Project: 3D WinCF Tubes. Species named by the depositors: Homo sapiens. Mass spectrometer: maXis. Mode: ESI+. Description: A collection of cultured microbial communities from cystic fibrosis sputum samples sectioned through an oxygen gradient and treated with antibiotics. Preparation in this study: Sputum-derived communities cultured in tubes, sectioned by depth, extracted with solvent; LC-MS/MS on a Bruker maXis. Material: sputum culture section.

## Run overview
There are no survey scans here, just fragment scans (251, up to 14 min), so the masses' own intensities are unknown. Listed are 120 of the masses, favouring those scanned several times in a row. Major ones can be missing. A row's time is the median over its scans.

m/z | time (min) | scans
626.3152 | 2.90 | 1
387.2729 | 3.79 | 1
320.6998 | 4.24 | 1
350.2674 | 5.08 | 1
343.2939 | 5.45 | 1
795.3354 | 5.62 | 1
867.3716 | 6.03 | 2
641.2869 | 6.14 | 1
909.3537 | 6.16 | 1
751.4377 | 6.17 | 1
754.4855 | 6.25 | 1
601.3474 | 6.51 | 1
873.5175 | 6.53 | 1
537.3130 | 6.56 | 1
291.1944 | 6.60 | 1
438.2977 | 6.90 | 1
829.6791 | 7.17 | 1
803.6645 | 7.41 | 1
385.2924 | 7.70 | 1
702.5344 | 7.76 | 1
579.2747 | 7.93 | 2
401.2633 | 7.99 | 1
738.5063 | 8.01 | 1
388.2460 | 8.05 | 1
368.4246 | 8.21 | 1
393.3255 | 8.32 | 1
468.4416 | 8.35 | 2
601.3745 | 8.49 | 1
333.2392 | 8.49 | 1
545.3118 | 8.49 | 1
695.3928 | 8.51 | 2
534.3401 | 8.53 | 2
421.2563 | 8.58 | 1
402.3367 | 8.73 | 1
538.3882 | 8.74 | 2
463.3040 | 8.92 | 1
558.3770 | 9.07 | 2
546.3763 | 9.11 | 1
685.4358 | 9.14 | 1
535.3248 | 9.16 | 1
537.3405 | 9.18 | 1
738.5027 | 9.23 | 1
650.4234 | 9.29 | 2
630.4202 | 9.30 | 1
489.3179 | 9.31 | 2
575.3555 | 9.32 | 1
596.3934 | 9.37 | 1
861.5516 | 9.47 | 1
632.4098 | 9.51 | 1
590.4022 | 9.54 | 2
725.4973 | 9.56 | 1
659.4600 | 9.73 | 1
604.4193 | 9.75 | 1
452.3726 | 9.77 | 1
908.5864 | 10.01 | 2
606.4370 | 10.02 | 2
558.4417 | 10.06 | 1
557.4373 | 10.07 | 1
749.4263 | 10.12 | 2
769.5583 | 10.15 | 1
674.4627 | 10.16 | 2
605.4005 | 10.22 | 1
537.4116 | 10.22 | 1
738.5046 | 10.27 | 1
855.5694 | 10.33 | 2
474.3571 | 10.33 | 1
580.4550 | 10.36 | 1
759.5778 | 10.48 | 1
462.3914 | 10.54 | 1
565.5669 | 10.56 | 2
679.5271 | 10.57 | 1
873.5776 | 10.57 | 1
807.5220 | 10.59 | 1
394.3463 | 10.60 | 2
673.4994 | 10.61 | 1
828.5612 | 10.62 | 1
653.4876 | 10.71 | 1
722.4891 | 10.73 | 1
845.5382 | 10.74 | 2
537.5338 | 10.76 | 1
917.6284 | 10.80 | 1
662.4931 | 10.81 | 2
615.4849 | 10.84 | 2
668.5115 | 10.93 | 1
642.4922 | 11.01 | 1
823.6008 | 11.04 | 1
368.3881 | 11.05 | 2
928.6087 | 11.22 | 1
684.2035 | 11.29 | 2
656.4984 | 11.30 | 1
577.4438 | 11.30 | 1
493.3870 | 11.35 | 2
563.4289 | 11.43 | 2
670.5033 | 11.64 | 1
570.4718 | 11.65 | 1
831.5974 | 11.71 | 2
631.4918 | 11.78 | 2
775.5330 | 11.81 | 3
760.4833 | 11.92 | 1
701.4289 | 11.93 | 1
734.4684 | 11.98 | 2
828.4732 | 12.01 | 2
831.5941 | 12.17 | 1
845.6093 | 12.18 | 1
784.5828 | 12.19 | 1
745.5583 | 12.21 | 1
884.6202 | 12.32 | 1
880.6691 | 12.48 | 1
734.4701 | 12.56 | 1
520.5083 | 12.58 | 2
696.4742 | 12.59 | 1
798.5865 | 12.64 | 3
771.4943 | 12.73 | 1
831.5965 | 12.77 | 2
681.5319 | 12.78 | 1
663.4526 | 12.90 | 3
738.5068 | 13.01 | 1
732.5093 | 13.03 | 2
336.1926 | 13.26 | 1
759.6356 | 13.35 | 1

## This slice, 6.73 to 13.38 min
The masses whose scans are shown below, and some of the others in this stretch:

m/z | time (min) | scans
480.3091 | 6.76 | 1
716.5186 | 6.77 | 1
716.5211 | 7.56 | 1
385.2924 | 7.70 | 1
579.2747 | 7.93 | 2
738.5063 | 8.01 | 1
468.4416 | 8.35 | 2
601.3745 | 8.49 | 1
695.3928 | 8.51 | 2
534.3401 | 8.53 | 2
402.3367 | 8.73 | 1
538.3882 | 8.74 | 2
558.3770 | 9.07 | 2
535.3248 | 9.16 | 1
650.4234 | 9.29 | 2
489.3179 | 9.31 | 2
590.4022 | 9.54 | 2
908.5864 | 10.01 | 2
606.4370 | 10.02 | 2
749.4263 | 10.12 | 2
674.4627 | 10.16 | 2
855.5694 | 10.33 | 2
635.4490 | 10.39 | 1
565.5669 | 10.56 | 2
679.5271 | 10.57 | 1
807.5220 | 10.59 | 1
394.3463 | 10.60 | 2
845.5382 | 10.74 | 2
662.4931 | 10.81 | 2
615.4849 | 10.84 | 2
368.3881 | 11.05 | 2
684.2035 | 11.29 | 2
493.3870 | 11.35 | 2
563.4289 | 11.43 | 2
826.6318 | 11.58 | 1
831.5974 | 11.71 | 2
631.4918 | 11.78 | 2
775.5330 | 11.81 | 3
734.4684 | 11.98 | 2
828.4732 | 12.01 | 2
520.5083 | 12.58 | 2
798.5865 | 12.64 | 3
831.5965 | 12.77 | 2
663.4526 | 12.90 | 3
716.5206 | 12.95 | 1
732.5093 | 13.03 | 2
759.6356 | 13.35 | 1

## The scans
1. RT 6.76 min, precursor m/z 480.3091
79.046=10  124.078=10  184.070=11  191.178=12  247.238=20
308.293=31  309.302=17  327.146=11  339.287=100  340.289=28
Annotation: Composition C23H47NO7P+; not identified further. Class: Glycerophospholipids.
Peak assignments: 339.287 C21H39O3+; 308.293 C20H38NO+; 191.178 C14H23+

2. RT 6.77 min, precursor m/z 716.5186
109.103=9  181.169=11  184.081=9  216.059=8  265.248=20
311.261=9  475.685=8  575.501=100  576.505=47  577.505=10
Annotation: Level 3: PE 34:2 | C39H74NO8P | [M+H]+.
Peak assignments: 575.501 C37H67O4+

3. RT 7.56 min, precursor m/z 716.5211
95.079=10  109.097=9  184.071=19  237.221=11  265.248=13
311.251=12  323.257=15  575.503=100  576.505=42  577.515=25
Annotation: Composition C39H75NO8P+; not identified further. Class: Glycerophospholipids.
Peak assignments: 577.515 C37H69O4+; 575.503 C37H67O4+; 323.257 C20H35O3+; 237.221 C16H29O+

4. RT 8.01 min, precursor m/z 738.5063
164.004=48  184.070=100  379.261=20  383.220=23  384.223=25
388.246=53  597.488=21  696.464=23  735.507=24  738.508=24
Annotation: Tentative composition C39H74NNaO8P+. Another ion of the same compound would help confirm this.
Peak assignments: 738.508 C39H74NNaO8P+ (precursor); 384.223 C18H36NNaO4P+

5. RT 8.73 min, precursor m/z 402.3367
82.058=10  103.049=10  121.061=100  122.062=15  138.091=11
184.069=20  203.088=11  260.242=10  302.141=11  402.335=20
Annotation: Tentative composition C26H44NO2+. Some main peaks are unassigned, so the spectrum may be mixed.

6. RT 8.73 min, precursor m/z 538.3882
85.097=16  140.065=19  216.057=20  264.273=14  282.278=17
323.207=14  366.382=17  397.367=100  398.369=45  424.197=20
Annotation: Level 3: LPE 22:0 | C27H56NO7P | [M+H]+.
Peak assignments: 397.367 C25H49O3+; 282.278 C18H36NO+

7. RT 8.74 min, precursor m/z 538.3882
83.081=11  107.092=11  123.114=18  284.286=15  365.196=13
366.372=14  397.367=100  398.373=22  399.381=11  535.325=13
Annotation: Fragments are those of a lysophosphatidylethanolamine. Mass fits LPE 22:0, C27H56NO7P, as [M+H]+.
Peak assignments: 399.381 C25H51O3+; 397.367 C25H49O3+; 366.372 C24H48NO+

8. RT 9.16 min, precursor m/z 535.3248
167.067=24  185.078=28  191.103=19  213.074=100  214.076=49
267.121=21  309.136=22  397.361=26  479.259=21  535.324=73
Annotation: Precursor loses C4H8 to 479.259.

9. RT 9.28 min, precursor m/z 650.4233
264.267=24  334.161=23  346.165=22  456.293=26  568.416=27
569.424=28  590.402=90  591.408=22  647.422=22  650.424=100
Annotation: Precursor loses C2H4O2 to 590.402.

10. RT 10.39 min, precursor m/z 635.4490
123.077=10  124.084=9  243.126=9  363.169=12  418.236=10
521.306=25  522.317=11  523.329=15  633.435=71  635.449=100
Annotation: Not annotated.

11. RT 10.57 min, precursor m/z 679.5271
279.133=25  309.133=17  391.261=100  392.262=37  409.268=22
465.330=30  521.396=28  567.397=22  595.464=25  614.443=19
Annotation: No confident match or formula.

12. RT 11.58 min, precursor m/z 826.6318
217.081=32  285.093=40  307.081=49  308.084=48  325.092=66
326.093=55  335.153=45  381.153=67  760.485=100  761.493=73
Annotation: Tentative composition C47H89NO8P+.

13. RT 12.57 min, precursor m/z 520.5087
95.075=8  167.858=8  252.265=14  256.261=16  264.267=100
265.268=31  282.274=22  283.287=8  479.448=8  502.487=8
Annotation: Cer 18:1;O2/16:0, C34H67NO3, [M+H-H2O]+; ceramide by its class-specific fragments.
Peak assignments: 264.267 C18H34N+; 256.261 C16H34NO+

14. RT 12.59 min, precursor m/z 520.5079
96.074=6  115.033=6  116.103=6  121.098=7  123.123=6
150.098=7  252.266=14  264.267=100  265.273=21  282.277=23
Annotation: [M+H-H2O]+ of Cer 18:1;O2/16:0, C34H67NO3 (rule-based lipid annotation).
Peak assignments: 282.277 C18H36NO+; 264.267 C18H34N+; 252.266 C17H34N+

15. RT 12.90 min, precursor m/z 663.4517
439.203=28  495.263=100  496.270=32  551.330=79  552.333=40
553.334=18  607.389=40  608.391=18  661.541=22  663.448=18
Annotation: Tentative: Tris(2,4-di-tert-butylphenyl)phosphate (C42H63O4P, [M+H]+), CC(C)(C)c1ccc(OP(=O)(Oc2ccc(C(C)(C)C)cc2C(C)(C)C)Oc2ccc(C(C)(C)C)cc2C(C)(C)C)c(C(C)(C)C)c1, or a close isomer. Compound class: Organic phosphoric acids and derivatives.
Peak assignments: 663.448 C42H64O4P+ (precursor); 607.389 C38H56O4P+ (loss of C4H8); 551.330 C34H48O4P+; 495.263 C30H40O4P+; 439.203 C26H32O4P+

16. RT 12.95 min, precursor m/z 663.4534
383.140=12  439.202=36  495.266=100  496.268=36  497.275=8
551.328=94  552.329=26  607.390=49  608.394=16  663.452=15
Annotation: [M+H]+, C42H63O4P, CC(C)(C)c1ccc(OP(=O)(Oc2ccc(C(C)(C)C)cc2C(C)(C)C)Oc2ccc(C(C)(C)C)cc2C(C)(C)C)c(C(C)(C)C)c1, Tris(2,4-di-tert-butylphenyl)phosphate [level 2]. Compound class: Organic acids and derivatives > Organic phosphoric acids and derivatives.
Peak assignments: 663.452 C42H64O4P+ (precursor); 607.390 C38H56O4P+ (loss of C4H8); 551.328 C34H48O4P+; 495.266 C30H40O4P+; 439.202 C26H32O4P+; 383.140 C22H24O4P+

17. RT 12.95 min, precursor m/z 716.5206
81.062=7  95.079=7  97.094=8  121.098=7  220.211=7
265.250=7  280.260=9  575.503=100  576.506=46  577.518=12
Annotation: Fragments are those of a phosphatidylethanolamine. Mass fits PE 34:2, C39H74NO8P, as [M+H]+.
Peak assignments: 577.518 C37H69O4+; 575.503 C37H67O4+; 265.250 C18H33O+

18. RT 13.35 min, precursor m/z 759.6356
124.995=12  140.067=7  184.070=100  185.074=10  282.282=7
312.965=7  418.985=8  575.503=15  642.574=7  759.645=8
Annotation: Composition C43H88N2O6P+; not identified further.

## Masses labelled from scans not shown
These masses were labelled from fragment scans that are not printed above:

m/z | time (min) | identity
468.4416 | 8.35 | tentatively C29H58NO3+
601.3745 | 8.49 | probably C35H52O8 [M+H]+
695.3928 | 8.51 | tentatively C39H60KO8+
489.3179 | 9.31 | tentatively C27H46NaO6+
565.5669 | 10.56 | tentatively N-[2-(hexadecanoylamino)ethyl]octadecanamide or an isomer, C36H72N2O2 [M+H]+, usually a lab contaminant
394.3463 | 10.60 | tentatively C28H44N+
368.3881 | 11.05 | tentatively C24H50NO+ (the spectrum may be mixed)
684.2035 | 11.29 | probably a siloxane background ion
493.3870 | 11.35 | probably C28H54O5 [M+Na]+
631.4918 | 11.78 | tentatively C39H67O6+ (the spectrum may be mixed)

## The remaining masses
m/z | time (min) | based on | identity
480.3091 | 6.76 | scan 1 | C23H47NO7P+
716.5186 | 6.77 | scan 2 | PE 34:2, C39H74NO8P [M+H]+
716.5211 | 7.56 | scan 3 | C39H75NO8P+
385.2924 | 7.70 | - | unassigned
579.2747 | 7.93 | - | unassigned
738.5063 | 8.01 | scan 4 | tentatively C39H74NNaO8P+
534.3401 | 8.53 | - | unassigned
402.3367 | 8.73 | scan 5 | tentatively C26H44NO2+ (the spectrum may be mixed)
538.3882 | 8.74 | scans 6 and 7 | LPE 22:0, C27H56NO7P [M+H]+
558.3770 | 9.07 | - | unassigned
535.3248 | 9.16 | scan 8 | unassigned
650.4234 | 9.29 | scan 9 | unassigned
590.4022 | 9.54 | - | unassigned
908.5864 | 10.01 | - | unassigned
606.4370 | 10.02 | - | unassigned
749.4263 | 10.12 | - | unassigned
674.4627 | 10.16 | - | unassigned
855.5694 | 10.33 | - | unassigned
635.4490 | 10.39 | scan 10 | unassigned
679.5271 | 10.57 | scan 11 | unassigned
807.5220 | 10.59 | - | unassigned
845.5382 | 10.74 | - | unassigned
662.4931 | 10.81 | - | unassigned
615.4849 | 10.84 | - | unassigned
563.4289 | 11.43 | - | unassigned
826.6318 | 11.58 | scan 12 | tentatively C47H89NO8P+
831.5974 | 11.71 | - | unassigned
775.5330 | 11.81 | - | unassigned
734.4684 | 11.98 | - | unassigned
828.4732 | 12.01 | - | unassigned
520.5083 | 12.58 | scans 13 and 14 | Cer 18:1;O2/16:0, C34H67NO3 [M+H-H2O]+
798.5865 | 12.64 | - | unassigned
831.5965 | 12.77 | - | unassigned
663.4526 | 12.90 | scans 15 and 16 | putatively Tris(2,4-di-tert-butylphenyl)phosphate, C42H63O4P [M+H]+, usually a lab contaminant
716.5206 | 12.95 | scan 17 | PE 34:2, C39H74NO8P [M+H]+
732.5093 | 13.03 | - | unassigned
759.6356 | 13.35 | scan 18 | probably C43H88N2O6P+